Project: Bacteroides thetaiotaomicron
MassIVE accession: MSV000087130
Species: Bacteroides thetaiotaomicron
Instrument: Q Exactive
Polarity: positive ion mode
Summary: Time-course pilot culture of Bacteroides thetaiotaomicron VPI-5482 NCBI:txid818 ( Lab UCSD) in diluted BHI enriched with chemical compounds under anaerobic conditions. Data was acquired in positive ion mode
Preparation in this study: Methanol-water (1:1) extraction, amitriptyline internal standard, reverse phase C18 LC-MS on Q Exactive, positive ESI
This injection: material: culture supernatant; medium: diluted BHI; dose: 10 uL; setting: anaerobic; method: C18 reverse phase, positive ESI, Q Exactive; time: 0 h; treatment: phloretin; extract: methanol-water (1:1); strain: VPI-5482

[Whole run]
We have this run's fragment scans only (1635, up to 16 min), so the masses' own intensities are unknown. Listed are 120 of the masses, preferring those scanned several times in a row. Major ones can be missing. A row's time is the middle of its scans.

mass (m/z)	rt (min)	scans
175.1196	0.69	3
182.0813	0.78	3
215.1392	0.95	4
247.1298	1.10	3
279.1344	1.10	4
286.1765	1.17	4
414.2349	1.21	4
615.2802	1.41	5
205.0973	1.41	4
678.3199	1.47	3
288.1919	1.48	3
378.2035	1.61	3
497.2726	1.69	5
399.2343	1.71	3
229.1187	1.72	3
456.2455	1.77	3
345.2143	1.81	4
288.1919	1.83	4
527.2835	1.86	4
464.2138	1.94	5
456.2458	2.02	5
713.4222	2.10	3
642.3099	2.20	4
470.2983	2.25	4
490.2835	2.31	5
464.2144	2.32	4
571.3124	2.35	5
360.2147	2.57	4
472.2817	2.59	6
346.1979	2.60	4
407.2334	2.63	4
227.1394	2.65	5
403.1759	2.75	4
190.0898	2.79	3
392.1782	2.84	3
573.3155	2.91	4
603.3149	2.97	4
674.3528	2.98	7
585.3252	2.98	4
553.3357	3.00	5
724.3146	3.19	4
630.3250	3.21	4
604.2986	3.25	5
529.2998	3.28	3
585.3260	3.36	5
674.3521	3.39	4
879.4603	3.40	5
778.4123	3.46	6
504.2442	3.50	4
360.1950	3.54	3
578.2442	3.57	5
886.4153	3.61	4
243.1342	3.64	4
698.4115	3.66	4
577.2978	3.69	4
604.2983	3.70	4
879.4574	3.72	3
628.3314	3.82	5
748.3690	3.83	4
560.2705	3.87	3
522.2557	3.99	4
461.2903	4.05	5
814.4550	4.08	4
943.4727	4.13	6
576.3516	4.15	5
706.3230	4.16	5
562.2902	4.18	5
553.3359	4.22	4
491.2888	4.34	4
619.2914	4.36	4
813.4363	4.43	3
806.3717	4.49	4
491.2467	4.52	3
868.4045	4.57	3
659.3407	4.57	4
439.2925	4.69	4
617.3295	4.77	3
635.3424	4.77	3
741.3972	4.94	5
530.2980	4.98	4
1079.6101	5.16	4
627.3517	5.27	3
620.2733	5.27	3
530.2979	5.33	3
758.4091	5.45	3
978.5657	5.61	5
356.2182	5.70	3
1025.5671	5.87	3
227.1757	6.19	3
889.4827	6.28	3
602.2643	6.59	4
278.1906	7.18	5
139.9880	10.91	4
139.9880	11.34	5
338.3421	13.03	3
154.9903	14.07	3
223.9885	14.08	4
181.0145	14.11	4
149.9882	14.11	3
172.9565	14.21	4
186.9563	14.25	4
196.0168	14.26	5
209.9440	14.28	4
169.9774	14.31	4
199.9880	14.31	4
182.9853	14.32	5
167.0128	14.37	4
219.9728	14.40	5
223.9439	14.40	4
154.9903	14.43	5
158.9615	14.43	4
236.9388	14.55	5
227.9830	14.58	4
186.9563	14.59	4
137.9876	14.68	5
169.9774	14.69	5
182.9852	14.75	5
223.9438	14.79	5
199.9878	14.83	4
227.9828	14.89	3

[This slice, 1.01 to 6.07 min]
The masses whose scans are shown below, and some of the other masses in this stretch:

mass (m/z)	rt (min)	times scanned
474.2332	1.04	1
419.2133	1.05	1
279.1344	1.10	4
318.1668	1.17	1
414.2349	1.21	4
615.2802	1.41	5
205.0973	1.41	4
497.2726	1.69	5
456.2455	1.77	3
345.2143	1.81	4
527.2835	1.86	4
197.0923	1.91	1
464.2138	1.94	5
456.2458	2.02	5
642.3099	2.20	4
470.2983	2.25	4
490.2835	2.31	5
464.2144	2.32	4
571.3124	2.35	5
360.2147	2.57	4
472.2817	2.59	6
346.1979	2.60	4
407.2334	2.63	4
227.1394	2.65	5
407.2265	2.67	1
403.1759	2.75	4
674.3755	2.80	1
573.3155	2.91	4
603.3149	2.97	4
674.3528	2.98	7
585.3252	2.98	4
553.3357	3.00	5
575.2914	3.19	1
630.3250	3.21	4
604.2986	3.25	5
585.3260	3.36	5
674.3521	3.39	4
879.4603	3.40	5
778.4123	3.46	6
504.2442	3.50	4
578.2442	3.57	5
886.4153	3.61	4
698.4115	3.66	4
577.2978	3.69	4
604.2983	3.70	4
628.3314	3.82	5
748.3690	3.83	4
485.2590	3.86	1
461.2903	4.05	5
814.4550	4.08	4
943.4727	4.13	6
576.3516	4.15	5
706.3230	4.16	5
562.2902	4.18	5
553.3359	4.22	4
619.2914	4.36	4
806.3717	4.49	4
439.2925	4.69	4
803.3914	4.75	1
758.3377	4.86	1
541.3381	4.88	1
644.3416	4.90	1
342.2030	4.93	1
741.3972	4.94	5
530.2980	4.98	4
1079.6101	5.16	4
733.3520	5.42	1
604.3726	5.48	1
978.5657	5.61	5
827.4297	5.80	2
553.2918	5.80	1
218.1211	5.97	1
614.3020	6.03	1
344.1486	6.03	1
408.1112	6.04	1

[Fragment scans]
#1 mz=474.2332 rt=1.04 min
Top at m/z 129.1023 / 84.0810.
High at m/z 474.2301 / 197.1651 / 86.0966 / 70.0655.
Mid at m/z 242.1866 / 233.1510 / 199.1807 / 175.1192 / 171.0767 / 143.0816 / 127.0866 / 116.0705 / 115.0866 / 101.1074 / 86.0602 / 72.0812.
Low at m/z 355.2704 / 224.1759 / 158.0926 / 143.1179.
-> Likely formula C18H31N7O8 ([M+H]+, ion C18H32N7O8+). (p = 0.90). Likely class: Polypeptides.
Annotated peaks: 474.2301 C18H32N7O8+ precursor; 242.1866 C12H24N3O2+; 233.1510 C11H17N6+; 224.1759 C12H22N3O+; 199.1807 C11H23N2O+; 197.1651 C11H21N2O+; 175.1192 C6H15N4O2+; 171.0767 C7H11N2O3+; 158.0926 C6H12N3O2+; 143.1179 C7H15N2O+; 143.0816 C6H11N2O2+; 129.1023 C6H13N2O+; 127.0866 C6H11N2O+; 116.0705 C5H10NO2+; 115.0866 C5H11N2O+; 101.1074 C5H13N2+; 86.0966 C5H12N+; 86.0602 C4H8NO+; 84.0810 C5H10N+; 72.0812 C4H10N+; 70.0655 C4H8N+

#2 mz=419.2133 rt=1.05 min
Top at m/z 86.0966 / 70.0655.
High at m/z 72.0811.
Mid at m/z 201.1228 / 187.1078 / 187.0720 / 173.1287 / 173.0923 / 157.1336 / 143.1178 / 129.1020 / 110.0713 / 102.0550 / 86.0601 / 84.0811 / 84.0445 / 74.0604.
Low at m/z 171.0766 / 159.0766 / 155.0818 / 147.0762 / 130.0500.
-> Low-mass fragments fit 173.1287 C8H17N2O2+, 173.0923 C7H13N2O3+, 157.1336 C8H17N2O+, 143.1178 C7H15N2O+, 129.1020 C6H13N2O+, 110.0713 C5H8N3+, 102.0550 C4H8NO2+, 86.0966 C5H12N+, 86.0601 C4H8NO+, 84.0811 C5H10N+, 84.0445 C4H6NO+, 74.0604 C3H8NO+, 72.0811 C4H10N+, 70.0655 C4H8N+. Formula: undetermined. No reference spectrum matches.

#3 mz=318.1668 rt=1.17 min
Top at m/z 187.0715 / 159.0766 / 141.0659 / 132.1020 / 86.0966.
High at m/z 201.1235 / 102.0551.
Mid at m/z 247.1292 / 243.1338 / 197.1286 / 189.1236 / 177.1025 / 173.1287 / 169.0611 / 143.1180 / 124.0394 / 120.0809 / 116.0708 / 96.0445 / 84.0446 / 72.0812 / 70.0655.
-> Tentatively Gly-Glu-Leu, CC(C)CC(NC(=O)C(CCC(=O)O)NC(=O)CN)C(=O)O or a related isomer (C13H23N3O6, [M+H]+). (p = 0.51).
Ranked candidates for C13H23N3O6 [M+H]+: Gly-Glu-Leu, CC(C)CC(NC(=O)C(CCC(=O)O)NC(=O)CN)C(=O)O: 33%; Gly-Glu-Ile, CCC(C)C(NC(=O)C(CCC(=O)O)NC(=O)CN)C(=O)O: 9%; not listed: 58%
Annotated peaks: 247.1292 C10H19N2O5+; 243.1338 C11H19N2O4+; 201.1235 C9H17N2O3+; 197.1286 C10H17N2O2+; 189.1236 C8H17N2O3+; 187.0715 C7H11N2O4+; 177.1025 C10H13N2O+; 173.1287 C8H17N2O2+; 169.0611 C7H9N2O3+; 159.0766 C6H11N2O3+; 143.1180 C7H15N2O+; 141.0659 C6H9N2O2+; 132.1020 C6H14NO2+; 124.0394 C6H6NO2+; 120.0809 C8H10N+; 116.0708 C5H10NO2+; 102.0551 C4H8NO2+; 96.0445 C5H6NO+; 86.0966 C5H12N+; 84.0446 C4H6NO+; 72.0812 C4H10N+; 70.0655 C4H8N+

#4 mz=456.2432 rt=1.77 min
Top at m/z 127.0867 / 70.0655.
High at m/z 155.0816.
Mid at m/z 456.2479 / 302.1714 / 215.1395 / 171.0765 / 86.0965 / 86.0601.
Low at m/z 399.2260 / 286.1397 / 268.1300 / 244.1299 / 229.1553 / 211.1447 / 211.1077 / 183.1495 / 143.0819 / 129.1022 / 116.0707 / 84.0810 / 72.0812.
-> Low-mass fragments fit 171.0765 C7H11N2O3+, 155.0816 C7H11N2O2+, 127.0867 C6H11N2O+, 86.0965 C5H12N+, 86.0601 C4H8NO+, 70.0655 C4H8N+. Formula: undetermined. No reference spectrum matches.

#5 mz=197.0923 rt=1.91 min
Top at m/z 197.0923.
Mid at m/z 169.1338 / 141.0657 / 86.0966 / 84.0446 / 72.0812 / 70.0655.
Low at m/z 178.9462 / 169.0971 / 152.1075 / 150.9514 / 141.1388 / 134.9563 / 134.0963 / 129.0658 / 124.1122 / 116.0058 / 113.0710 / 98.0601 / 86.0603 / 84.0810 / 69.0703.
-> Tentative composition C9H13N2O3+. (p = 0.89).
Annotated peaks: 197.0923 C9H13N2O3+ precursor; 169.0971 C8H13N2O2+; 141.0657 C6H9N2O2+; 129.0658 C5H9N2O2+; 113.0710 C5H9N2O+; 98.0601 C5H8NO+; 86.0603 C4H8NO+; 84.0810 C5H10N+; 84.0446 C4H6NO+; 72.0812 C4H10N+; 70.0655 C4H8N+; 69.0703 C5H9+

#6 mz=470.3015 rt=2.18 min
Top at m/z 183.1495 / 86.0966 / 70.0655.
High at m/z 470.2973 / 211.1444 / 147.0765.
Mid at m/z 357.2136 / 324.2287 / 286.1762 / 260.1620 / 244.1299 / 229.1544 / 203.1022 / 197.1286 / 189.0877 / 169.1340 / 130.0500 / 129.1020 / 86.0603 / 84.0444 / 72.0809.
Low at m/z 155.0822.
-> Low-mass fragments fit 169.1340 C9H17N2O+, 147.0765 C5H11N2O3+, 130.0500 C5H8NO3+, 129.1020 C6H13N2O+, 86.0966 C5H12N+, 86.0603 C4H8NO+, 84.0444 C4H6NO+, 72.0809 C4H10N+, 70.0655 C4H8N+. Candidate ion formulas, none certain: C27H40N3O4+ 0.44. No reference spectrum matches.

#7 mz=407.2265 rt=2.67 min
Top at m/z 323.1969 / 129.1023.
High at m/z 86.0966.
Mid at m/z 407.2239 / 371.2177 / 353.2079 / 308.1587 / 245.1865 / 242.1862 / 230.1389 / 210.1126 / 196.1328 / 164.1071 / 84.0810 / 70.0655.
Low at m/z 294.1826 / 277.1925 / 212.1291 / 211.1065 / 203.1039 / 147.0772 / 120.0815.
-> Tentative composition C18H32N4NaO5+. This scan alone may not settle the call. (p = 0.67).
Annotated peaks: 407.2239 C18H32N4NaO5+ precursor; 353.2079 C18H29N2O5+; 323.1969 C17H27N2O4+; 308.1587 C13H23N3NaO4+; 245.1865 C12H25N2O3+; 242.1862 C12H24N3O2+; 230.1389 C11H20NO4+; 212.1291 C11H18NO3+; 210.1126 C11H16NO3+; 196.1328 C11H18NO2+; 164.1071 C10H14NO+; 129.1023 C6H13N2O+; 120.0815 C8H10N+; 86.0966 C5H12N+; 84.0810 C5H10N+; 70.0655 C4H8N+

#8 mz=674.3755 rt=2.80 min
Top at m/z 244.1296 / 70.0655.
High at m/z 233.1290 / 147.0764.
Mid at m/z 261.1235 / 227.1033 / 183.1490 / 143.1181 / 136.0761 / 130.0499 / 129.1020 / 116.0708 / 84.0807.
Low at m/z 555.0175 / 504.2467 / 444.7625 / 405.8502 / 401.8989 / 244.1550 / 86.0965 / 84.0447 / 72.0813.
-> Low-mass fragments fit 147.0764 C5H11N2O3+, 143.1181 C7H15N2O+, 136.0761 C8H10NO+, 130.0499 C5H8NO3+, 129.1020 C6H13N2O+, 116.0708 C5H10NO2+, 84.0807 C5H10N+, 70.0655 C4H8N+. Formula: undetermined. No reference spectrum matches.

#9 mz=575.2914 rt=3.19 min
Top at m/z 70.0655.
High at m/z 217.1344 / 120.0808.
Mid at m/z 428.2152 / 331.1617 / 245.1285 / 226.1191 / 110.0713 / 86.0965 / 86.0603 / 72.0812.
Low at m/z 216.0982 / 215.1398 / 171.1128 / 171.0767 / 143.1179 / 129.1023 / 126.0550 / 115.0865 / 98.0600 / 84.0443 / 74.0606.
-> Low-mass fragments fit 120.0808 C8H10N+, 110.0713 C5H8N3+, 86.0965 C5H12N+, 86.0603 C4H8NO+, 72.0812 C4H10N+, 70.0655 C4H8N+. Formula: undetermined. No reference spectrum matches.

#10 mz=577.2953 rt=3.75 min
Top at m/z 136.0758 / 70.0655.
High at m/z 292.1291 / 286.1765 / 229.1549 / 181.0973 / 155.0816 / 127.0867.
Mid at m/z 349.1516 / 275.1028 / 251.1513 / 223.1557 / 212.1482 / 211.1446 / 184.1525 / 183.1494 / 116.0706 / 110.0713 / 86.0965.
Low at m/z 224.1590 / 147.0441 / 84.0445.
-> Low-mass fragments fit 155.0816 C7H11N2O2+, 136.0758 C8H10NO+, 127.0867 C6H11N2O+, 116.0706 C5H10NO2+, 110.0713 C5H8N3+, 86.0965 C5H12N+, 70.0655 C4H8N+. Formula: undetermined. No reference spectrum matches.

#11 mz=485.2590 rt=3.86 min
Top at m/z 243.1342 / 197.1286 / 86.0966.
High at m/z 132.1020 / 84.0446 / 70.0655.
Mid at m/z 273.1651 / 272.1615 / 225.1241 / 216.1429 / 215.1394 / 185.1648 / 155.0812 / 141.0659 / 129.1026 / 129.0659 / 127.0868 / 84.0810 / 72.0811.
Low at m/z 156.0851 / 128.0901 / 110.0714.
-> Tentative composition C22H37N4O8+. (p = 0.77).
Annotated peaks: 272.1615 C12H22N3O4+; 243.1342 C11H19N2O4+; 225.1241 C11H17N2O3+; 215.1394 C10H19N2O3+; 197.1286 C10H17N2O2+; 185.1648 C10H21N2O+; 155.0812 C7H11N2O2+; 141.0659 C6H9N2O2+; 132.1020 C6H14NO2+; 129.1026 C6H13N2O+; 129.0659 C5H9N2O2+; 127.0868 C6H11N2O+; 110.0714 C5H8N3+; 86.0966 C5H12N+; 84.0810 C5H10N+; 84.0446 C4H6NO+; 72.0811 C4H10N+; 70.0655 C4H8N+

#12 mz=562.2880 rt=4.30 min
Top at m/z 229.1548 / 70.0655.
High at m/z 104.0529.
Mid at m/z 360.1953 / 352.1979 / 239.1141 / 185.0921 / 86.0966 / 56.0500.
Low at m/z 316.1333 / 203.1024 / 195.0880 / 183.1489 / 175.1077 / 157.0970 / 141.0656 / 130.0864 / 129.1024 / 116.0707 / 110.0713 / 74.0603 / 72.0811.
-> Low-mass fragments fit 86.0966 C5H12N+, 70.0655 C4H8N+, 56.0500 C3H6N+. Formula: undetermined. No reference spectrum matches.

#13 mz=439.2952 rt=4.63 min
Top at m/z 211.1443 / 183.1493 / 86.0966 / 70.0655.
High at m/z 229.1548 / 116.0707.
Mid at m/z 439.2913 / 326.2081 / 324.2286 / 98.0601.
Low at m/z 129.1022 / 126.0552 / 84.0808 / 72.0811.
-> Low-mass fragments fit 116.0707 C5H10NO2+, 98.0601 C5H8NO+, 86.0966 C5H12N+, 70.0655 C4H8N+. Candidate ion formulas, none certain: C27H39N2O3+ 0.43. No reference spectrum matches.

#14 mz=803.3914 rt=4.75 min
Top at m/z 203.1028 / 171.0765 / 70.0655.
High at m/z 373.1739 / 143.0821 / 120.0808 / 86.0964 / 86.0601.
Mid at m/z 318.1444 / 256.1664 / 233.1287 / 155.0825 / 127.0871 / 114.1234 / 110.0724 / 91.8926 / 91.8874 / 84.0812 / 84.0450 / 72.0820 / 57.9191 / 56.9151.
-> The ion is C37H55N8O12+. (p = 0.92). Likely class: Polypeptides.
Annotated peaks: 373.1739 C16H21N8O3+; 318.1444 C16H20N3O4+; 256.1664 C12H22N3O3+; 233.1287 C13H17N2O2+; 203.1028 C8H15N2O4+; 171.0765 C7H11N2O3+; 155.0825 C7H11N2O2+; 143.0821 C6H11N2O2+; 127.0871 C6H11N2O+; 120.0808 C8H10N+; 86.0964 C5H12N+; 86.0601 C4H8NO+; 84.0812 C5H10N+; 84.0450 C4H6NO+; 70.0655 C4H8N+

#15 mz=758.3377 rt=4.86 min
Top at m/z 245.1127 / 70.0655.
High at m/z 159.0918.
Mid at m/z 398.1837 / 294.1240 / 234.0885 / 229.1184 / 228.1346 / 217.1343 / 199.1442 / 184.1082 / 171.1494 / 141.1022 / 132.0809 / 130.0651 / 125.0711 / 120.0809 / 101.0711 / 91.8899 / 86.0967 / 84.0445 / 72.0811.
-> Low-mass fragments fit 171.1494 C9H19N2O+, 159.0918 C10H11N2+, 141.1022 C7H13N2O+, 132.0809 C9H10N+, 130.0651 C9H8N+, 125.0711 C6H9N2O+, 120.0809 C8H10N+, 101.0711 C4H9N2O+, 86.0967 C5H12N+, 84.0445 C4H6NO+, 72.0811 C4H10N+, 70.0655 C4H8N+. Formula: undetermined. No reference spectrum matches.

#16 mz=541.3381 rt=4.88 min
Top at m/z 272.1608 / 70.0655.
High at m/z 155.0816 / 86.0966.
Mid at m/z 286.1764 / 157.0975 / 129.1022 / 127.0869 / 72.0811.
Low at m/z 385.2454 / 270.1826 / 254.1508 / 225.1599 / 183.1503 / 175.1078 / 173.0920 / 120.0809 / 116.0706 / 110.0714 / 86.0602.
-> Low-mass fragments fit 157.0975 C7H13N2O2+, 155.0816 C7H11N2O2+, 129.1022 C6H13N2O+, 127.0869 C6H11N2O+, 86.0966 C5H12N+, 72.0811 C4H10N+, 70.0655 C4H8N+. Formula: undetermined. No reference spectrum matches.

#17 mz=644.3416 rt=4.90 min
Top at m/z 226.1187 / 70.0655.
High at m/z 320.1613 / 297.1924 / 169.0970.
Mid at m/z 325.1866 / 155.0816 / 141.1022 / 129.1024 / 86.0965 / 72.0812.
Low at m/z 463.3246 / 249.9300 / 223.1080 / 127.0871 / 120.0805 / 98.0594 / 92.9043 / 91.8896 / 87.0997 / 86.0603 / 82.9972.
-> The ion is C31H46N7O8+. (p = 0.96). Likely class: Polypeptides.
Annotated peaks: 297.1924 C14H25N4O3+; 226.1187 C10H16N3O3+; 169.0970 C8H13N2O2+; 155.0816 C7H11N2O2+; 141.1022 C7H13N2O+; 129.1024 C6H13N2O+; 127.0871 C6H11N2O+; 120.0805 C8H10N+; 86.0965 C5H12N+; 72.0812 C4H10N+; 70.0655 C4H8N+

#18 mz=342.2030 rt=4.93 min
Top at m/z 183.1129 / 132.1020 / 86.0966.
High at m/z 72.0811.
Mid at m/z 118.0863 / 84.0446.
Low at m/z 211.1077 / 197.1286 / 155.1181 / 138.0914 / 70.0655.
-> Likely formula C16H27N3O5 ([M+H]+, ion C16H28N3O5+). (p = 0.83). Likely class: Carboxylic acids and derivatives.
Ranked candidates for C16H27N3O5 [M+H]+: CC(C)CC(NC(=O)C(NC(=O)C1CCC(=O)N1)C(C)C)C(=O)O (in silico): 9%; CCC(C)C(NC(=O)C(NC(=O)C1CCC(=O)N1)C(C)C)C(=O)O (in silico): 4%; not listed: 87%
Annotated peaks: 211.1077 C10H15N2O3+; 183.1129 C9H15N2O2+; 138.0914 C8H12NO+; 132.1020 C6H14NO2+; 118.0863 C5H12NO2+; 86.0966 C5H12N+; 84.0446 C4H6NO+; 72.0811 C4H10N+

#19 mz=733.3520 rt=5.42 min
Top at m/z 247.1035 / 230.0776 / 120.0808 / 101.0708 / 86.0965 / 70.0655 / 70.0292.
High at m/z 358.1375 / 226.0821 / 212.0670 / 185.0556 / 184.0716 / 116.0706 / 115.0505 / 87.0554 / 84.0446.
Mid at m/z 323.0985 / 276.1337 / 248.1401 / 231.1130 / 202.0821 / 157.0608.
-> Likely formula C33H48N8O11 ([M+H]+, ion C33H49N8O11+). (p = 0.97). Likely class: Polypeptides.
Annotated peaks: 276.1337 C14H18N3O3+; 248.1401 C13H18N3O2+; 247.1035 C8H15N4O5+; 231.1130 C13H15N2O2+; 230.0776 C8H12N3O5+; 226.0821 C9H12N3O4+; 212.0670 C8H10N3O4+; 202.0821 C7H12N3O4+; 185.0556 C7H9N2O4+; 184.0716 C7H10N3O3+; 157.0608 C6H9N2O3+; 120.0808 C8H10N+; 116.0706 C5H10NO2+; 115.0505 C4H7N2O2+; 101.0708 C4H9N2O+; 87.0554 C3H7N2O+; 86.0965 C5H12N+; 84.0446 C4H6NO+; 70.0655 C4H8N+; 70.0292 C3H4NO+

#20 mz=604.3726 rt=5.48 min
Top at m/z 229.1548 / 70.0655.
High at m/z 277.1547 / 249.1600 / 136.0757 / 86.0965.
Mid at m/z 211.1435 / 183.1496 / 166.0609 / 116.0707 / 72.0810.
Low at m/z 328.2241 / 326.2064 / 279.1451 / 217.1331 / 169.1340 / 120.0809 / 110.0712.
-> Tentatively CCC(C)C(NC(=O)C(N)Cc1ccc(O)cc1)C(=O)NC(C(=O)N1CCCC1C(=O)NC(CC(C)C)C(=O)O)C(C)C or a related isomer (C31H49N5O7, [M+H]+). (p = 0.52). Likely class: Polypeptides.
Ranked candidates for C31H49N5O7 [M+H]+: CCC(C)C(NC(=O)C(N)Cc1ccc(O)cc1)C(=O)NC(C(=O)N1CCCC1C(=O)NC(CC(C)C)C(=O)O)C(C)C: 10%; not listed: 90%
Annotated peaks: 328.2241 C16H30N3O4+; 279.1451 C13H19N4O3+; 277.1547 C15H21N2O3+; 249.1600 C14H21N2O2+; 229.1548 C11H21N2O3+; 211.1435 C11H19N2O2+; 183.1496 C10H19N2O+; 166.0609 C7H8N3O2+; 136.0757 C8H10NO+; 116.0707 C5H10NO2+; 110.0712 C5H8N3+; 86.0965 C5H12N+; 72.0810 C4H10N+; 70.0655 C4H8N+

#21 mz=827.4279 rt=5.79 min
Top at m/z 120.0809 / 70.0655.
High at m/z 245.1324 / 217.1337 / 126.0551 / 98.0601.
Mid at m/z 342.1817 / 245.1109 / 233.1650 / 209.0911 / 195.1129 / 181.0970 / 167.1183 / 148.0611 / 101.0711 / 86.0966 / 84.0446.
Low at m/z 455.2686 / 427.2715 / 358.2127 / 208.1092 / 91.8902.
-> Likely formula C40H58N8O11 ([M+H]+, ion C40H59N8O11+). (p = 0.91).
Annotated peaks: 455.2686 C30H35N2O2+; 427.2715 C24H35N4O3+; 358.2127 C20H28N3O3+; 342.1817 C19H24N3O3+; 233.1650 C14H21N2O+; 217.1337 C13H17N2O+; 195.1129 C10H15N2O2+; 181.0970 C9H13N2O2+; 167.1183 C9H15N2O+; 126.0551 C6H8NO2+; 120.0809 C8H10N+; 101.0711 C4H9N2O+; 98.0601 C5H8NO+; 86.0966 C5H12N+; 84.0446 C4H6NO+; 70.0655 C4H8N+

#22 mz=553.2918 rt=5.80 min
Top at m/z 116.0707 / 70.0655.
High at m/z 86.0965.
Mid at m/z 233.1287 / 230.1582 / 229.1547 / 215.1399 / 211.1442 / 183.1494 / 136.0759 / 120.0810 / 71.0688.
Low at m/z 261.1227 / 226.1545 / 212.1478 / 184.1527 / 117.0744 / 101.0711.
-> Candidate ion formulas, none certain: C31H41N2O7+ 0.55. If C31H41N2O7+: peaks explained: 261.1227 C14H17N2O3+, 233.1287 C13H17N2O2+, 229.1547 C11H21N2O3+, 215.1399 C10H19N2O3+, 211.1442 C11H19N2O2+, 183.1494 C10H19N2O+, 136.0759 C8H10NO+, 120.0810 C8H10N+, 116.0707 C5H10NO2+, 86.0965 C5H12N+, 70.0655 C4H8N+. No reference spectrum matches.

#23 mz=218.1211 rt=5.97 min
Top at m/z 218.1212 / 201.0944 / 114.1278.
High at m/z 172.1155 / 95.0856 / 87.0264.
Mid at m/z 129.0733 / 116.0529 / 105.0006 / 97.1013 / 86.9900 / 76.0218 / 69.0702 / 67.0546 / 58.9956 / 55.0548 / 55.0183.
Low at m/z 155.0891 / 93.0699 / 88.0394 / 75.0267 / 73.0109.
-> Likely formula C10H19NO2S ([M+H]+, ion C10H20NO2S+). (p = 1.00). Likely class: Carboxylic acids and derivatives.
Ranked candidates for C10H19NO2S [M+H]+: 2-hexyl-1,3-thiazolidine-4-carboxylic acid, CCCCCCC1NC(C(=O)O)CS1: 38%; not listed: 62%
Annotated peaks: 218.1212 C10H20NO2S+ precursor; 201.0944 C10H17O2S+; 172.1155 C9H18NS+; 155.0891 C9H15S+; 129.0733 C7H13S+; 116.0529 C5H10NS+; 114.1278 C7H16N+; 105.0006 C3H5O2S+; 97.1013 C7H13+; 95.0856 C7H11+; 87.0264 C4H7S+; 86.9900 C3H3OS+; 76.0218 C2H6NS+; 69.0702 C5H9+; 67.0546 C5H7+; 58.9956 C2H3S+; 55.0548 C4H7+; 55.0183 C3H3O+

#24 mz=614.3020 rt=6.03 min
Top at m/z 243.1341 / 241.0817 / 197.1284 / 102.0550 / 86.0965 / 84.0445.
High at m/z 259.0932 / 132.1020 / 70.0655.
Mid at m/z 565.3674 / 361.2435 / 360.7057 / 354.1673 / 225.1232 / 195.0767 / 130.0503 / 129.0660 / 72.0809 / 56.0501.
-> Likely formula C27H43N5O11 ([M+H]+, ion C27H44N5O11+). (p = 0.95). Likely class: Polypeptides.
Ranked candidates for C27H43N5O11 [M+H]+: CC(C)CC(NC(=O)C(CCC(=O)O)NC(=O)C(CCC(=O)O)NC(=O)C(CC(C)C)NC(=O)C1CCC(=O)N1)C(=O)O (in silico): 11%; CCC(C)C(NC(=O)C(CCC(=O)O)NC(=O)C(CCC(=O)O)NC(=O)C(NC(=O)C1CCC(=O)N1)C(C)CC)C(=O)O (in silico): 5%; not listed: 84%
Annotated peaks: 259.0932 C10H15N2O6+; 243.1341 C11H19N2O4+; 241.0817 C10H13N2O5+; 225.1232 C11H17N2O3+; 197.1284 C10H17N2O2+; 195.0767 C9H11N2O3+; 132.1020 C6H14NO2+; 130.0503 C5H8NO3+; 129.0660 C5H9N2O2+; 102.0550 C4H8NO2+; 86.0965 C5H12N+; 84.0445 C4H6NO+; 72.0809 C4H10N+; 70.0655 C4H8N+; 56.0501 C3H6N+

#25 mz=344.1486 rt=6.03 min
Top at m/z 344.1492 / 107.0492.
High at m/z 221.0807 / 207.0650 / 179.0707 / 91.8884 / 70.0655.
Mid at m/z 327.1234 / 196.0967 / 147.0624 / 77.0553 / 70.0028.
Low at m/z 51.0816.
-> The ion is C19H22NO5+. (p = 0.99).
Annotated peaks: 344.1492 C19H22NO5+ precursor; 327.1234 C19H19O5+; 221.0807 C12H13O4+; 207.0650 C11H11O4+; 196.0967 C10H14NO3+; 179.0707 C10H11O3+; 107.0492 C7H7O+; 70.0655 C4H8N+

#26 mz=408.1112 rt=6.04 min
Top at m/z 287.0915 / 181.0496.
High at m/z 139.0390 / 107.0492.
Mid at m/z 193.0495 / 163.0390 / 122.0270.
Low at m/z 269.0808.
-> The ion is C19H22NO7S+. (p = 0.98).
Annotated peaks: 287.0915 C16H15O5+; 193.0495 C10H9O4+; 181.0496 C9H9O4+; 163.0390 C9H7O3+; 139.0390 C7H7O3+; 122.0270 C3H8NO2S+; 107.0492 C7H7O+

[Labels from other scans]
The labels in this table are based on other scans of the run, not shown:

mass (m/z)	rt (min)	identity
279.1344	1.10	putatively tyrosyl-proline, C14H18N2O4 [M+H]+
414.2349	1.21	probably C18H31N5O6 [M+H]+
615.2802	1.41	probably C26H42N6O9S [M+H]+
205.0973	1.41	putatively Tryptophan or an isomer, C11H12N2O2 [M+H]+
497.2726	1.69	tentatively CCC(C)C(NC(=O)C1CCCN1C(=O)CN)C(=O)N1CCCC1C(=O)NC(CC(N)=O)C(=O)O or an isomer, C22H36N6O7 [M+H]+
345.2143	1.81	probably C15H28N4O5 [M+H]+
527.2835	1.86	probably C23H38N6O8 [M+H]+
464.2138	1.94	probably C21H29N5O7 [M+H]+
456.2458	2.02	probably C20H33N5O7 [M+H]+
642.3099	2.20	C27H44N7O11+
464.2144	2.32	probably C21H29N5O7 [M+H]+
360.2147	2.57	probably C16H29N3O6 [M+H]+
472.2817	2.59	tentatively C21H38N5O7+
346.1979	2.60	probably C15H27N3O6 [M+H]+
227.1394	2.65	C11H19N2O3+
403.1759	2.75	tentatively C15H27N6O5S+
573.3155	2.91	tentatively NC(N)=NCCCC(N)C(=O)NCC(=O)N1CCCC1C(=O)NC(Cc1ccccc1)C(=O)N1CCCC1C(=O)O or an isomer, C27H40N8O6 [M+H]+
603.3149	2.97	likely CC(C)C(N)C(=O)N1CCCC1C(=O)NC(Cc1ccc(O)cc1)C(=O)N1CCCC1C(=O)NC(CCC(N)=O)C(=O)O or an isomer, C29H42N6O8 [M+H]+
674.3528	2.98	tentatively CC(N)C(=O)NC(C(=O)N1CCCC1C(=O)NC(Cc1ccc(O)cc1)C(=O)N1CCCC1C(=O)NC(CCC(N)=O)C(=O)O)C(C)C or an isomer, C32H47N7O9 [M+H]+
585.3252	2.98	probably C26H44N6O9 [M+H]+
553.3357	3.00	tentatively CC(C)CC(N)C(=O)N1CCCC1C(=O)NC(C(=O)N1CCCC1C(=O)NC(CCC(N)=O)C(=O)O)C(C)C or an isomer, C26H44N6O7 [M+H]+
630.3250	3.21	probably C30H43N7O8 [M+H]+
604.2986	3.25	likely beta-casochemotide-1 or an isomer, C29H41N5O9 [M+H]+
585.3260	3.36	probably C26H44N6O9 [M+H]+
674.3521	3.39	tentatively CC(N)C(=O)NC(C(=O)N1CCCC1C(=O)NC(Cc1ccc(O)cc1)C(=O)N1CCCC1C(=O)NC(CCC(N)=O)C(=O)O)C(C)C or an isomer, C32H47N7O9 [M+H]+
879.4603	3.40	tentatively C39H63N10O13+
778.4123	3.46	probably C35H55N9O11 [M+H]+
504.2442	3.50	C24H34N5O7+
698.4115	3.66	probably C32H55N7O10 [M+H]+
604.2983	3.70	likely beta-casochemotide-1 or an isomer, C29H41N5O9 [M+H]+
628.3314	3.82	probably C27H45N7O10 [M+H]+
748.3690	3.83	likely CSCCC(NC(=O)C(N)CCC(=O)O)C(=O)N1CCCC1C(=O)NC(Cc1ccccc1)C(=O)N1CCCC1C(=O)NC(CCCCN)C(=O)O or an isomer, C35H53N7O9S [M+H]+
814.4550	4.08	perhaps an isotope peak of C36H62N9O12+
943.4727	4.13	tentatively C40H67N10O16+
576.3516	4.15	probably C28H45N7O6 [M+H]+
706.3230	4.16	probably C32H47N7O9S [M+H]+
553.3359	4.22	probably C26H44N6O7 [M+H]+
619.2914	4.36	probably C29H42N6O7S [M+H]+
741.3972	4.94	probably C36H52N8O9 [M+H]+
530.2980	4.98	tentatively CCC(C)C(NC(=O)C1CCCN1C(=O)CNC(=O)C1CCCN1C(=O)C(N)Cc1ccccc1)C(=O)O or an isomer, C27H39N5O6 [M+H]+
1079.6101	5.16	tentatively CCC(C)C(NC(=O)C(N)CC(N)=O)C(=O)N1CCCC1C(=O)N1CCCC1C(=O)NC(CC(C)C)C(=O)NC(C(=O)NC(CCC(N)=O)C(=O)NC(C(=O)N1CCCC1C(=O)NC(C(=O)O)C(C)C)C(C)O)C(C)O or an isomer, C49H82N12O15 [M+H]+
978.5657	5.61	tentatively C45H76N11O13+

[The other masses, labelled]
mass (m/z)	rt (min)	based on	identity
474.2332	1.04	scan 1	probably C18H31N7O8 [M+H]+
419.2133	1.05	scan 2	unknown
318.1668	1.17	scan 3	tentatively Gly-Glu-Leu or an isomer, C13H23N3O6 [M+H]+
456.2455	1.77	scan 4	unknown
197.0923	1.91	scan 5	tentatively C9H13N2O3+
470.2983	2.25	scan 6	unknown
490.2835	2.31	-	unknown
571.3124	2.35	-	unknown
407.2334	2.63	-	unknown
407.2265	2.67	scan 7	tentatively C18H32N4NaO5+
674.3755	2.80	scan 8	unknown
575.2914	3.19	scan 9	unknown
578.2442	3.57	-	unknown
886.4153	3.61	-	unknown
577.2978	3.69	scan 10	unknown
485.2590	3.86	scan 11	tentatively C22H37N4O8+
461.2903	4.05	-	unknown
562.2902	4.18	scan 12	unknown
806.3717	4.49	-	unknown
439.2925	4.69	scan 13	unknown
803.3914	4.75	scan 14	C37H55N8O12+
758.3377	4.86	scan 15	unknown
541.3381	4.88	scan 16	unknown
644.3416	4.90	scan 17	C31H46N7O8+
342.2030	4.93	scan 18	probably C16H27N3O5 [M+H]+
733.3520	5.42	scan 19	probably C33H48N8O11 [M+H]+
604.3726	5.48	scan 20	tentatively CCC(C)C(NC(=O)C(N)Cc1ccc(O)cc1)C(=O)NC(C(=O)N1CCCC1C(=O)NC(CC(C)C)C(=O)O)C(C)C or an isomer, C31H49N5O7 [M+H]+
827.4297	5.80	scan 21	probably C40H58N8O11 [M+H]+
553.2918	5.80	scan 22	unknown
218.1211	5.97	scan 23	probably C10H19NO2S [M+H]+
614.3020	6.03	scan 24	probably C27H43N5O11 [M+H]+
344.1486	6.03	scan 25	C19H22NO5+
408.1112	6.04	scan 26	C19H22NO7S+